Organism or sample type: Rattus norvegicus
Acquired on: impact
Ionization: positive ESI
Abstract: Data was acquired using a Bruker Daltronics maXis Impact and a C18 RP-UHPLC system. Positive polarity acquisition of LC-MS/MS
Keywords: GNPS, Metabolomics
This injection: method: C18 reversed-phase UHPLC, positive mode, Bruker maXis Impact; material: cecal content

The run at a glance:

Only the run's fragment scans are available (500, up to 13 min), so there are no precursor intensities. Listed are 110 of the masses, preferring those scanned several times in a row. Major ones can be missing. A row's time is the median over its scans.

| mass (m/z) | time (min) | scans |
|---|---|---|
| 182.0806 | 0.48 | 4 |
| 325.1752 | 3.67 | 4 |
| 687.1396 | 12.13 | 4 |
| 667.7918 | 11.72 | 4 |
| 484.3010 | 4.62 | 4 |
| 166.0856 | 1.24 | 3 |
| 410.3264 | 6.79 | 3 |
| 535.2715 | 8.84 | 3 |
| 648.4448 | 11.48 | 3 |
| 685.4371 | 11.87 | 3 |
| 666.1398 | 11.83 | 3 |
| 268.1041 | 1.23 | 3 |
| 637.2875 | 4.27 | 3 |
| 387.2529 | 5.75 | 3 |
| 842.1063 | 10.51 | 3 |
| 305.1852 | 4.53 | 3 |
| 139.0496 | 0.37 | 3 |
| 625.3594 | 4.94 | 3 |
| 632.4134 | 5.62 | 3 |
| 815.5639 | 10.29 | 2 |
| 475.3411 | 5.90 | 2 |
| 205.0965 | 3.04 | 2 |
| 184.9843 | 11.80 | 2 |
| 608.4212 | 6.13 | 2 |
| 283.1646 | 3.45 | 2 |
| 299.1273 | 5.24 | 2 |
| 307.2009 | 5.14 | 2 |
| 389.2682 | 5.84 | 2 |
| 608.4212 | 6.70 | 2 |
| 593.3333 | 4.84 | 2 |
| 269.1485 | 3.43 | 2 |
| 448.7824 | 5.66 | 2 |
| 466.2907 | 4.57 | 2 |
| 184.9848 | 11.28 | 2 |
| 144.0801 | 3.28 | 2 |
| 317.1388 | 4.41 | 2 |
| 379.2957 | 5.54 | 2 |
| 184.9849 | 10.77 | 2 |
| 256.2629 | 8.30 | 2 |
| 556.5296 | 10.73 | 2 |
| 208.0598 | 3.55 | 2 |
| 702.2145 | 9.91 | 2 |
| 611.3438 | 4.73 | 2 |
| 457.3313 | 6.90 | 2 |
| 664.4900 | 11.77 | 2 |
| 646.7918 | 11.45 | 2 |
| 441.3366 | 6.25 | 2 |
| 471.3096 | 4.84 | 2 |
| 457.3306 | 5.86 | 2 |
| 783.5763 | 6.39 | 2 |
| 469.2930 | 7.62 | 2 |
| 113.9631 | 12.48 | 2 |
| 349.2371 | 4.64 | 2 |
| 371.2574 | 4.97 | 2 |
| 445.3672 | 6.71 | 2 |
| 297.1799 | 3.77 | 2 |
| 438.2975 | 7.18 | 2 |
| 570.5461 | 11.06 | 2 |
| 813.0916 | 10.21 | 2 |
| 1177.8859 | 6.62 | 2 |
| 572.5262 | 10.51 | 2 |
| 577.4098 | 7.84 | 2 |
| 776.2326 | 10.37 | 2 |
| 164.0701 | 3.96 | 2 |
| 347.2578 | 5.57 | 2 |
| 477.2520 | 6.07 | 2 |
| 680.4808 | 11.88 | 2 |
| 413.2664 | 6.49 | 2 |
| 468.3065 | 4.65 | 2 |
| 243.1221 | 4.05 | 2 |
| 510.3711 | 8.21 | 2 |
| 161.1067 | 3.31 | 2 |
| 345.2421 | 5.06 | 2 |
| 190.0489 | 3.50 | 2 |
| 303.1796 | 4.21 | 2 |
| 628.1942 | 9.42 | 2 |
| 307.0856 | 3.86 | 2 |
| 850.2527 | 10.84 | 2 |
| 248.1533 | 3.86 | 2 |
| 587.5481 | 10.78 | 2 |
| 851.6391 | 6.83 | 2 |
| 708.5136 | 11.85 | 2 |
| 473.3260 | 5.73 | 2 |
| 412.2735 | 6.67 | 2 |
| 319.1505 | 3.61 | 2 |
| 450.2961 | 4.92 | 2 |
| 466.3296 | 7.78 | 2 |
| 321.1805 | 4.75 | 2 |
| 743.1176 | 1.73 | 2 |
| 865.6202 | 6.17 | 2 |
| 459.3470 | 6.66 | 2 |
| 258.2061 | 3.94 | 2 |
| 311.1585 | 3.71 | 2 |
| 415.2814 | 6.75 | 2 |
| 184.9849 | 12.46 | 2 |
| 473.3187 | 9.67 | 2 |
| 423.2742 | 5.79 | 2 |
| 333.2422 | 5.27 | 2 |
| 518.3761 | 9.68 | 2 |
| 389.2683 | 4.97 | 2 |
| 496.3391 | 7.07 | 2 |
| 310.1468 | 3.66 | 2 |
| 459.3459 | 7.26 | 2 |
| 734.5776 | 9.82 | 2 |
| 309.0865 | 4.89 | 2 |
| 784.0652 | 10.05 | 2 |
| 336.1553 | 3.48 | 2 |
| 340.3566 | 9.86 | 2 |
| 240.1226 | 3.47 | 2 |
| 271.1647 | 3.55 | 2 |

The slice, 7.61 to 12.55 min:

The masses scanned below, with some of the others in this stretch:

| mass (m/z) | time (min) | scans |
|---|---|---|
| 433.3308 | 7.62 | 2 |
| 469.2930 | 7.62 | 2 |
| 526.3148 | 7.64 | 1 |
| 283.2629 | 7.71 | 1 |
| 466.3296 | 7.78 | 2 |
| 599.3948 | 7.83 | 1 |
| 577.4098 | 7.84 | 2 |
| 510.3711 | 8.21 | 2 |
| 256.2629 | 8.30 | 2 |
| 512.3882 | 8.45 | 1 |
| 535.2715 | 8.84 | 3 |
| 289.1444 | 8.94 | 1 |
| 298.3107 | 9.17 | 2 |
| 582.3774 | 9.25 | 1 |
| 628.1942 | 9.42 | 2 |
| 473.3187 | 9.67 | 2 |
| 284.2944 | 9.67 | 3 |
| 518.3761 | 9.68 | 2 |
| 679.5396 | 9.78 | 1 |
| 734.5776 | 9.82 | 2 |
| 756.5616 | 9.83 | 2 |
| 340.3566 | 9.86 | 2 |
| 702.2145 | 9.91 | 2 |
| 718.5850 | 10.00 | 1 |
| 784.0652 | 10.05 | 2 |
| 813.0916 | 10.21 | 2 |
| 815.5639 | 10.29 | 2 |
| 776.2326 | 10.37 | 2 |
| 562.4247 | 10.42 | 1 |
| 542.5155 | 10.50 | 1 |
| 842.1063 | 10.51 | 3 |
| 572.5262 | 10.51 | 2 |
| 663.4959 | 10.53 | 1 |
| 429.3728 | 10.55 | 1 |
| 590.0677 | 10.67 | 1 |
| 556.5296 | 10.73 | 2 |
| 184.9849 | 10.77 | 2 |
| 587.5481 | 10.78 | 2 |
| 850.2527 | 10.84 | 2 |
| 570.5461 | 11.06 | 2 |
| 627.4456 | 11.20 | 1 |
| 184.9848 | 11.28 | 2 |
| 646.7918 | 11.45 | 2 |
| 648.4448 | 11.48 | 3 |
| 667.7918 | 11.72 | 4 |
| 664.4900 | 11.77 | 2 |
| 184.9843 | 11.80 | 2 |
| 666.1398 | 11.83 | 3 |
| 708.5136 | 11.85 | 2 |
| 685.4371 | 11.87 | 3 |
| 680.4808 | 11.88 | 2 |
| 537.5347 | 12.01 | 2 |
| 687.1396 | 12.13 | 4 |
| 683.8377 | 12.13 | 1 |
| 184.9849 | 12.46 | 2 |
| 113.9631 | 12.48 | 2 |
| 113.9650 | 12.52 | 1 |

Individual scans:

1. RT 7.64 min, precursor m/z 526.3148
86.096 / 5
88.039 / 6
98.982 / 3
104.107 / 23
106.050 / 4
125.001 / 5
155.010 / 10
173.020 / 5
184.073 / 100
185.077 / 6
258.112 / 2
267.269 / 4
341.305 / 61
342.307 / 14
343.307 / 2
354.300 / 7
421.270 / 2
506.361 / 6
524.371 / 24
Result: A weak lead: LPS 18:0, C24H48NO9P, [M+H]+.
Annotated peaks: m/z 354.300 C21H40NO3+ | m/z 341.305 C21H41O3+ | m/z 184.073 C5H15NO4P+ | m/z 173.020 C3H10O6P+ | m/z 155.010 C3H8O5P+ | m/z 104.107 C5H14NO+ | m/z 88.039 C3H6NO2+ | m/z 86.096 C5H12N+

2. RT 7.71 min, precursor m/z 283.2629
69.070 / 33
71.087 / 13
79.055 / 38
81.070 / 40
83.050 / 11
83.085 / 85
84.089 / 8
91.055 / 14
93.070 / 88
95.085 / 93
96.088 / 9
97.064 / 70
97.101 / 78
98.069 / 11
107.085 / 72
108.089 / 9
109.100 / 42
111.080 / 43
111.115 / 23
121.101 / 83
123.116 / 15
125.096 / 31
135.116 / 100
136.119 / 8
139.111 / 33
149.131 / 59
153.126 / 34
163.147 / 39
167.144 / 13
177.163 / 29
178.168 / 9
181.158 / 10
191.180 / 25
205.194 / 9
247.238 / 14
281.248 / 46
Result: Ion C18H35O2+, likely [M+H]+ of C18H34O2; structure open.
Annotated peaks: m/z 205.194 C15H25+ | m/z 181.158 C12H21O+ | m/z 153.126 C10H17O+ | m/z 139.111 C9H15O+ | m/z 135.116 C10H15+ | m/z 125.096 C8H13O+ | m/z 123.116 C9H15+ | m/z 121.101 C9H13+ | m/z 111.115 C8H15+ | m/z 111.080 C7H11O+ | m/z 109.100 C8H13+ | m/z 107.085 C8H11+ | m/z 97.101 C7H13+ | m/z 97.064 C6H9O+ | m/z 95.085 C7H11+ | m/z 93.070 C7H9+ | m/z 83.085 C6H11+ | m/z 83.050 C5H7O+ | m/z 81.070 C6H9+ | m/z 69.070 C5H9+

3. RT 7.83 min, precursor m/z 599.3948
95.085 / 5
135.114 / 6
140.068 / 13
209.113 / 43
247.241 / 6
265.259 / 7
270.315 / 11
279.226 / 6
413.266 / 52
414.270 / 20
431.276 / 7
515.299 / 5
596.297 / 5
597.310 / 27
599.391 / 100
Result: Ion C34H56NaO7+, likely [M+Na]+ of C34H56O7; structure open.
Annotated peaks: m/z 599.391 C34H56NaO7+ precursor | m/z 279.226 C16H32NaO2+ | m/z 247.241 C18H31+ | m/z 209.113 C10H18NaO3+ | m/z 95.085 C7H11+

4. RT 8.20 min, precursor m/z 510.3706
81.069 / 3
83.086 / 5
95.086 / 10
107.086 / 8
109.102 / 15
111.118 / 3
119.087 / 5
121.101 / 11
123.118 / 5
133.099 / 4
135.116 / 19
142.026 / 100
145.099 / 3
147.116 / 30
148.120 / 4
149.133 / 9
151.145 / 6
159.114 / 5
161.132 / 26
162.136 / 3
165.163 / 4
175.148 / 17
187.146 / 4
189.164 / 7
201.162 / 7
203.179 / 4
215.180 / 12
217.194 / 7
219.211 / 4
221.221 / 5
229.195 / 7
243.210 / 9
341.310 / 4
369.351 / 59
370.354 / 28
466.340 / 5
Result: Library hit: CC(C)CCCC(C)C1CCC2C3CC=C4CC(OP(=O)(O)OCCN)CCC4(C)C3CCC12C; C29H52NO4P; [M+H]+. Stereochemistry is not determined.
Annotated peaks: m/z 369.351 C27H45+ (piece *C1CCC2(C)C(=CCC3C2CCC2(C)C(C(C)CCCC(C)C)CCC32)C1) | m/z 243.210 C18H27+ | m/z 229.195 C17H25+ | m/z 219.211 C16H27+ | m/z 217.194 C16H25+ | m/z 203.179 C15H23+ | m/z 201.162 C15H21+ | m/z 189.164 C14H21+ | m/z 187.146 C14H19+ | m/z 175.148 C13H19+ | m/z 165.163 C12H21+ | m/z 161.132 C12H17+ | m/z 149.133 C11H17+ | m/z 147.116 C11H15+ | m/z 142.026 C2H9NO4P+ | m/z 135.116 C10H15+ | m/z 121.101 C9H13+ | m/z 95.086 C7H11+ | m/z 81.069 C6H9+

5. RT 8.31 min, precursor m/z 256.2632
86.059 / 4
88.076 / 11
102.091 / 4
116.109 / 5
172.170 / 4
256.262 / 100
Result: Ion C16H34NO+, likely [M+H]+ of C16H33NO; structure open.
Annotated peaks: m/z 256.262 C16H34NO+ precursor | m/z 102.091 C5H12NO+ | m/z 88.076 C4H10NO+ | m/z 86.059 C4H8NO+
Possible structures for C16H33NO [M+H]+ (probability): Palmitamide, CCCCCCCCCCCCCCCC(N)=O 0.28 | N-dodecylbutanamide, CCCCCCCCCCCCNC(=O)CCC 0.06 | N-tetradecylacetamide, CCCCCCCCCCCCCCNC(C)=O 0.03 | none of these 0.63

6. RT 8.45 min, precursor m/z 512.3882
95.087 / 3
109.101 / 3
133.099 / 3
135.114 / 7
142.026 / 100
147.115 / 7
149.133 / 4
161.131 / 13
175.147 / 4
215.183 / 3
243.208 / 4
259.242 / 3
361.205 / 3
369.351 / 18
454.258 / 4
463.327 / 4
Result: Ion C29H55NO4P+, likely [M+H]+ of C29H54NO4P; structure open. Likely class: Steroids and steroid derivatives.
Annotated peaks: m/z 369.351 C27H45+ | m/z 175.147 C13H19+ | m/z 161.131 C12H17+ | m/z 142.026 C2H9NO4P+
Possible structures for C29H54NO4P [M+H]+ (probability): CC(C)CCCC(C)C1CCC2C3CCC4CC(OP(=O)(O)OCCN)CCC4(C)C3CCC12C (in silico) 0.16 | none of these 0.84

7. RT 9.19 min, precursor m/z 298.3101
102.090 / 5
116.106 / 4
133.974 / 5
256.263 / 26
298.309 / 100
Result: Ion C19H40NO+, likely [M+H]+ of C19H39NO; structure open.
Annotated peaks: m/z 298.309 C19H40NO+ precursor | m/z 256.263 C16H34NO+ (C3H6 lost) | m/z 116.106 C6H14NO+

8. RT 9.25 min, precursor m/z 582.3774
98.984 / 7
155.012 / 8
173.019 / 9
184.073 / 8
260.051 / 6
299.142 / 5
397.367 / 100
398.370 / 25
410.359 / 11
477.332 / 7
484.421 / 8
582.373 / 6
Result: A weak lead: LPS 22:0, C28H56NO9P, [M+H]+.
Annotated peaks: m/z 582.373 C28H57NO9P+ precursor | m/z 477.332 C25H50O6P+ | m/z 410.359 C25H48NO3+ | m/z 397.367 C25H49O3+ | m/z 260.051 C6H15NO8P+ | m/z 184.073 C5H15NO4P+ | m/z 98.984 H4O4P+

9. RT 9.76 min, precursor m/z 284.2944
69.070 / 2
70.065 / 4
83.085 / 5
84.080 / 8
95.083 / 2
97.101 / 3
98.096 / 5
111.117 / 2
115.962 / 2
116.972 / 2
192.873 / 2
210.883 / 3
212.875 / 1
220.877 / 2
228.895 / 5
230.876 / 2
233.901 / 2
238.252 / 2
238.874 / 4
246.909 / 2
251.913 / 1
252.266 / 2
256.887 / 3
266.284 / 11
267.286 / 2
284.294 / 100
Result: Ion C18H38NO+, likely [M+H]+ of C18H37NO; structure open.
Annotated peaks: m/z 284.294 C18H38NO+ precursor | m/z 266.284 C18H36N+ (H2O lost) | m/z 238.252 C16H32N+ (C2H6O lost) | m/z 111.117 C8H15+ | m/z 98.096 C6H12N+ | m/z 97.101 C7H13+ | m/z 84.080 C5H10N+ | m/z 83.085 C6H11+ | m/z 70.065 C4H8N+ | m/z 69.070 C5H9+

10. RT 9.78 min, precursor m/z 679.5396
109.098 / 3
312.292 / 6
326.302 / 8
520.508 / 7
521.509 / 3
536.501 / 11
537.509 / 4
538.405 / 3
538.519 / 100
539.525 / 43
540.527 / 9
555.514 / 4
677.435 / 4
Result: [M+H]+ of PE-Cer 34:0;O3, C36H75N2O7P.
Annotated peaks: m/z 538.519 C34H68NO3+ | m/z 536.501 C34H66NO3+ | m/z 520.508 C34H66NO2+ | m/z 326.302 C20H40NO2+

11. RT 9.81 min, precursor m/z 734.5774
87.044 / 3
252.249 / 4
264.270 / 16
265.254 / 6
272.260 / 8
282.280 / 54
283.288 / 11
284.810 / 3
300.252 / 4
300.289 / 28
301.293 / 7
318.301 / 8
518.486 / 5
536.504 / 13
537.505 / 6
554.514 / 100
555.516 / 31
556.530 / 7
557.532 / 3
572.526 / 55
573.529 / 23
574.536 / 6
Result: Ion C40H80NO10+, likely [M+H]+ of C40H79NO10; structure open.
Annotated peaks: m/z 574.536 C34H72NO5+ | m/z 572.526 C34H70NO5+ | m/z 556.530 C34H70NO4+ | m/z 554.514 C34H68NO4+ | m/z 536.504 C34H66NO3+ | m/z 300.289 C18H38NO2+ | m/z 282.280 C18H36NO+

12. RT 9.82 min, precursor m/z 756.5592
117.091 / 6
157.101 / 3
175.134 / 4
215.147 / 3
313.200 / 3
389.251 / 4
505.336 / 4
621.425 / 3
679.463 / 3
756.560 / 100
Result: Comes out with scan 11, and the two masses fit one molecule, C40H79NO10, as [M+H]+ there and [M+Na]+ here. [M+Na]+ of HexCer 34:0;O4, C40H79NO10. This ion alone may not settle the call.
Annotated peaks: m/z 756.560 C40H79NNaO10+ precursor | m/z 505.336 C26H49O9+ | m/z 313.200 C17H29O5+ | m/z 175.134 C12H17N+• | m/z 157.101 C12H13+ | m/z 117.091 C6H13O2+

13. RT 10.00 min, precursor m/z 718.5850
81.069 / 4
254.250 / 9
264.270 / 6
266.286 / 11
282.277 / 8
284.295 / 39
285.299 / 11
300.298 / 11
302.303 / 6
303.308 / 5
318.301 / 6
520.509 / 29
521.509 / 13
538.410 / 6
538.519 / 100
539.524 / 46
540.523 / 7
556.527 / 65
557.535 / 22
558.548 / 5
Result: Likely the lipid HexCer 34:0;O3 (C40H79NO9, [M+H]+).
Annotated peaks: m/z 556.527 C34H70NO4+ | m/z 538.519 C34H68NO3+ | m/z 521.509 C38H65+ | m/z 520.509 C34H66NO2+ | m/z 302.303 C18H40NO2+ | m/z 284.295 C18H38NO+ | m/z 282.277 C18H36NO+ | m/z 81.069 C6H9+

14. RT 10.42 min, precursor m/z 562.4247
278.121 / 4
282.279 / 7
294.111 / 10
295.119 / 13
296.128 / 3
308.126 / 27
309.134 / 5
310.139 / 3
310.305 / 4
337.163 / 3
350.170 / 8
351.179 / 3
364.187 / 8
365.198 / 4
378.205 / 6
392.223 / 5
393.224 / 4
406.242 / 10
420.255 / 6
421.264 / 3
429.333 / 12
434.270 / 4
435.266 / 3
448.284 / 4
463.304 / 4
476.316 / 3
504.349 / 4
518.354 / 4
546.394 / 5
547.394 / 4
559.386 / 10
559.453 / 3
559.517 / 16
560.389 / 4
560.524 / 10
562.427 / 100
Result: Best ion formula, uncertain: C37H56NO3+.
Annotated peaks: m/z 562.427 C37H56NO3+ precursor | m/z 546.394 C36H52NO3+ (CH4 lost) | m/z 476.316 C31H42NO3+ (C6H14 lost) | m/z 463.304 C30H41NO3+• | m/z 448.284 C29H38NO3+ | m/z 429.333 C28H45O3+ | m/z 392.223 C25H30NO3+ | m/z 378.205 C24H28NO3+ | m/z 365.198 C23H27NO3+• | m/z 364.187 C23H26NO3+ | m/z 309.134 C19H19NO3+• | m/z 308.126 C19H18NO3+ | m/z 296.128 C18H18NO3+ | m/z 295.119 C18H17NO3+• | m/z 294.111 C18H16NO3+ | m/z 282.279 C18H36NO+
Possible structures for C37H55NO3 [M+H]+ (probability): COc1cc(C=C2Cc3ccc(N(CCC(C)CCCC(C)C)CCC(C)CCCC(C)C)cc3C2=O)ccc1O 0.15 | none of these 0.85

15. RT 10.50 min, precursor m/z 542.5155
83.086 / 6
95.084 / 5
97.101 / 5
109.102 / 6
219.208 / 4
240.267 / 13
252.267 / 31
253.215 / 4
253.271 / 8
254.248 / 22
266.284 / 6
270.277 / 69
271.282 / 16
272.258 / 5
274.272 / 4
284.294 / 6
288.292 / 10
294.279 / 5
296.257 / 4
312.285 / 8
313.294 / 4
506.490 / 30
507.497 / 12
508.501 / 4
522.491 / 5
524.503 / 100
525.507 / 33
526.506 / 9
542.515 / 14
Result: Ion C33H68NO4+, likely [M+H]+ of C33H67NO4; structure open. Likely class: Sphingolipids.
Annotated peaks: m/z 542.515 C33H68NO4+ precursor | m/z 524.503 C33H66NO3+ (H2O lost) | m/z 506.490 C33H64NO2+ (2 H2O lost) | m/z 294.279 C19H36NO+ | m/z 284.294 C18H38NO+ | m/z 274.272 C16H36NO2+ | m/z 272.258 C16H34NO2+ | m/z 270.277 C17H36NO+ | m/z 266.284 C18H36N+ | m/z 254.248 C16H32NO+ | m/z 252.267 C17H34N+ | m/z 240.267 C16H34N+ | m/z 219.208 C16H27+ | m/z 109.102 C8H13+ | m/z 97.101 C7H13+ | m/z 83.086 C6H11+

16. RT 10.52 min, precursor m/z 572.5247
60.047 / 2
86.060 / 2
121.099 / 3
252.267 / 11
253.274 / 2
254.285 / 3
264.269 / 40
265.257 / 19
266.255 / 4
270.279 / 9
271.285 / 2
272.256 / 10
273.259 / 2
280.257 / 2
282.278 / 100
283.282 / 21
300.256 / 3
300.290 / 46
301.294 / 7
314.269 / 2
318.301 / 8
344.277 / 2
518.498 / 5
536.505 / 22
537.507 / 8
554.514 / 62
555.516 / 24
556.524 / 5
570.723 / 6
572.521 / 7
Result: A weak lead: Cer 34:0;O4, C34H69NO5, [M+H]+.
Annotated peaks: m/z 572.521 C34H70NO5+ precursor | m/z 554.514 C34H68NO4+ (H2O lost) | m/z 300.290 C18H38NO2+ | m/z 282.278 C18H36NO+ | m/z 272.256 C16H34NO2+ | m/z 270.279 C17H36NO+ | m/z 264.269 C18H34N+ | m/z 252.267 C17H34N+

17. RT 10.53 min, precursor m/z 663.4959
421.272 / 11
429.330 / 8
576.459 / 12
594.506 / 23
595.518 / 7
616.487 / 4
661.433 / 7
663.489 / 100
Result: [M+Na]+ of C36H68N2O7; a weak lead is Topostin D (D640), CCCCCCCCCCCCCC(CC(=O)NCC(=O)NC(CO)C(=O)O)OC(=O)CCCCCCCCCCCC(C)C or something close to it. Likely class: Carboxylic acids and derivatives.
Annotated peaks: m/z 663.489 C36H68N2NaO7+ precursor | m/z 594.506 C36H68NO5+ (NNaO2 lost)

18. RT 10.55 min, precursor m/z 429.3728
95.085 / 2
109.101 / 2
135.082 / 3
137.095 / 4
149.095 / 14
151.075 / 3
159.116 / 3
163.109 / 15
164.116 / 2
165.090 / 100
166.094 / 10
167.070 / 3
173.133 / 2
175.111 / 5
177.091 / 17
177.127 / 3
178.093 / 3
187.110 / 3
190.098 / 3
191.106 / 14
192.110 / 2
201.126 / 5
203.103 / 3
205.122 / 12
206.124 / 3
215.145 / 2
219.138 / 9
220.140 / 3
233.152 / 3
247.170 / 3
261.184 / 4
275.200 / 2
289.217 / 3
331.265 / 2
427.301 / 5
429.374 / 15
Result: Ion formula C29H49O2+; adduct and structure open.
Annotated peaks: m/z 429.374 C29H49O2+ precursor | m/z 219.138 C14H19O2+ | m/z 205.122 C13H17O2+ | m/z 201.126 C14H17O+ | m/z 191.106 C12H15O2+ | m/z 177.091 C11H13O2+ | m/z 175.111 C12H15O+ | m/z 165.090 C10H13O2+ | m/z 149.095 C10H13O+
Possible structures (probability): Cc1c(C)c2c(c(C)c1O)C=CC(C)(CCCC(C)CCCC(C)CCCC(C)C)O2 as [M+H]+ 0.12 | Tocopherylquinone, CC1=C(C)C(=O)C(CCC(C)(O)CCCC(C)CCCC(C)CCCC(C)C)=C(C)C1=O as [M+H-H2O]+ 0.09 | Cc1c(C)c2c(c(C)c1O)CCC(C)(CCCC(C)CCCC(C)CCCC(C)(C)O)O2 as [M+H-H2O]+ 0.04 | 13-hydroxy-alpha-tocopherol, Cc1c(C)c2c(c(C)c1O)CCC(C)(CCCC(C)CCCC(C)CCCC(C)CO)O2 as [M+H-H2O]+ 0.03 | none of these 0.72

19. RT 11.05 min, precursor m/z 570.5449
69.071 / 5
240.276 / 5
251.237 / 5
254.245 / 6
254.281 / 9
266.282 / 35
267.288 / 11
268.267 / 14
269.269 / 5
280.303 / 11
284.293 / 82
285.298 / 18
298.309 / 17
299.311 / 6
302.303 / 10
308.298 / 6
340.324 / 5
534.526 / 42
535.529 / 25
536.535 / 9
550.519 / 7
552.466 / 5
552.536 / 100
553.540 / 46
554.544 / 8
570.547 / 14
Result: A weak lead: Cer 35:0;O3, C35H71NO4, [M+H]+.
Annotated peaks: m/z 570.547 C35H72NO4+ precursor | m/z 552.536 C35H70NO3+ (H2O lost) | m/z 534.526 C35H68NO2+ (2 H2O lost) | m/z 302.303 C18H40NO2+ | m/z 298.309 C19H40NO+ | m/z 284.293 C18H38NO+ | m/z 266.282 C18H36N+ | m/z 251.237 C17H31O+

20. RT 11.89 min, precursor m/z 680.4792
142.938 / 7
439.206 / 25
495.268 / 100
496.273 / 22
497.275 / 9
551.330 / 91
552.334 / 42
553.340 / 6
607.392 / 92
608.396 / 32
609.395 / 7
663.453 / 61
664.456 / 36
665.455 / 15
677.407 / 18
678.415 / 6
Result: Best ion formula, uncertain: C42H67NO4P+.
Annotated peaks: m/z 665.455 C41H64NO4P+• | m/z 664.456 C42H65O4P+• | m/z 663.453 C42H64O4P+ (NH3 lost) | m/z 607.392 C38H56O4P+ (C4H11N lost)

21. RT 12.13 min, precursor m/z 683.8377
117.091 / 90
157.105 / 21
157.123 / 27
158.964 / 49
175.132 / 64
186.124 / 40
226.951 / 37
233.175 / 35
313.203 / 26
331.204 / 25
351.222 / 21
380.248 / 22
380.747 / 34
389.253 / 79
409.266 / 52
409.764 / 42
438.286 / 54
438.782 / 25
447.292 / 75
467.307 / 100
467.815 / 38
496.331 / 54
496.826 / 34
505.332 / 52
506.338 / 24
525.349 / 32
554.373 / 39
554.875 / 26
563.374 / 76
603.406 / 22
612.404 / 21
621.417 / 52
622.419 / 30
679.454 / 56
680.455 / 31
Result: By mass alone: 157.123 C9H17O2+, 117.091 C6H13O2+. No confident formula. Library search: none.

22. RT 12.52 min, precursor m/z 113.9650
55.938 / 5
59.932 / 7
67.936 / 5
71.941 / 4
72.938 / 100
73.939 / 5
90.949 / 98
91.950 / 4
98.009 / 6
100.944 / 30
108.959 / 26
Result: Reads as inorganic or metal-containing ion.

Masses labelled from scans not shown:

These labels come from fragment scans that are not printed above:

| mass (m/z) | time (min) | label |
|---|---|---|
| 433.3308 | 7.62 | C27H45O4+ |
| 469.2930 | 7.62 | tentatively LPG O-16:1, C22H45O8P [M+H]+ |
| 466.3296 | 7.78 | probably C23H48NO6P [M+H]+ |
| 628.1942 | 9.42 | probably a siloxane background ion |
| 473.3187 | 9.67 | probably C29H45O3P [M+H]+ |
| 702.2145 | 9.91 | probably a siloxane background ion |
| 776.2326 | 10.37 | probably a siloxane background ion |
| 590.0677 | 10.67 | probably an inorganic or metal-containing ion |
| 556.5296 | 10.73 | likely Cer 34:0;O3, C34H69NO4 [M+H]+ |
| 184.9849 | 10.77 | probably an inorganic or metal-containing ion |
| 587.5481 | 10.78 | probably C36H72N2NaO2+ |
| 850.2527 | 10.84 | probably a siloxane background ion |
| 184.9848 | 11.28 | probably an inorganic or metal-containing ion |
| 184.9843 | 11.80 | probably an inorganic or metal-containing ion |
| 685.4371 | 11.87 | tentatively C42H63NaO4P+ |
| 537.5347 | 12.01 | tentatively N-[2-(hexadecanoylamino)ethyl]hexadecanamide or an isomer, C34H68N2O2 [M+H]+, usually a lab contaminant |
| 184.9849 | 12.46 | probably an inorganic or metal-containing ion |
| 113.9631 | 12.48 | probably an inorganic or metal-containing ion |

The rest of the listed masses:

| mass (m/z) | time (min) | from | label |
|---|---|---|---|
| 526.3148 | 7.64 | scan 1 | tentatively LPS 18:0, C24H48NO9P [M+H]+ |
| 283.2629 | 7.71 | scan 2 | probably C18H34O2 [M+H]+ |
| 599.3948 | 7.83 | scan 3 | probably C34H56O7 [M+Na]+ |
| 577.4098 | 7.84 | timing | probably [M+H]+ of the molecule that gives 599.3948 (C34H56O7) |
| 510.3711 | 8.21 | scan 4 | putatively CC(C)CCCC(C)C1CCC2C3CC=C4CC(OP(=O)(O)OCCN)CCC4(C)C3CCC12C, C29H52NO4P [M+H]+ |
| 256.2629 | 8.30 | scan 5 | probably C16H33NO [M+H]+ |
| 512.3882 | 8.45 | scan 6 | probably C29H54NO4P [M+H]+ |
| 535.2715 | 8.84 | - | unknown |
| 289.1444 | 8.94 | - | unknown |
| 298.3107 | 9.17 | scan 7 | probably C19H39NO [M+H]+ |
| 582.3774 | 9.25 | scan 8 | tentatively LPS 22:0, C28H56NO9P [M+H]+ |
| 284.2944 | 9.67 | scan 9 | probably C18H37NO [M+H]+ |
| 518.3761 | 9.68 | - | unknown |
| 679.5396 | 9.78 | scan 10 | PE-Cer 34:0;O3, C36H75N2O7P [M+H]+ |
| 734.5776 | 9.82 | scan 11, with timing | probably [M+H]+ of the molecule that gives 756.5616 (likely HexCer 34:0;O4) |
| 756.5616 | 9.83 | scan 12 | likely HexCer 34:0;O4, C40H79NO10 [M+Na]+ |
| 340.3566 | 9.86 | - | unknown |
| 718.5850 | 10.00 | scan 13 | likely HexCer 34:0;O3, C40H79NO9 [M+H]+ |
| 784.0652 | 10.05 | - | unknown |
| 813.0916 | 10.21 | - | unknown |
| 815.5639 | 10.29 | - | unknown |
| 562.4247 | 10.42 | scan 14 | tentatively C37H56NO3+ |
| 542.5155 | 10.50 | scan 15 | probably C33H67NO4 [M+H]+ |
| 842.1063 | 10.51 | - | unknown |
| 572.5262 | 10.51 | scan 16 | tentatively Cer 34:0;O4, C34H69NO5 [M+H]+ |
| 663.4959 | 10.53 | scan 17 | tentatively Topostin D (D640) or an isomer, C36H68N2O7 [M+Na]+ |
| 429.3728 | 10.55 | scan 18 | C29H49O2+ |
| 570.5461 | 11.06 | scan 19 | tentatively Cer 35:0;O3, C35H71NO4 [M+H]+ |
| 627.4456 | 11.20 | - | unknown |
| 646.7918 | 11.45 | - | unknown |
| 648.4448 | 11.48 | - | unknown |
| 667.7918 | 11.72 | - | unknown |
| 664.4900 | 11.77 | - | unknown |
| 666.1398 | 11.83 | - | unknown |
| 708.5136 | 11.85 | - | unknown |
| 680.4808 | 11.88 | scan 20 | tentatively C42H67NO4P+ |
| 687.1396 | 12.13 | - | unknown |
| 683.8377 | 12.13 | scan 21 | unknown |
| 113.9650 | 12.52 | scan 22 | probably an inorganic or metal-containing ion |

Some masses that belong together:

- At 7.83 min, 2 masses probably come from one molecule, C34H56O7: 599.3948 [M+Na]+ and 577.4098 [M+H]+.
- At 9.83 min, 2 masses probably come from one molecule, likely HexCer 34:0;O4 (C40H79NO10): 756.5616 [M+Na]+ and 734.5776 [M+H]+.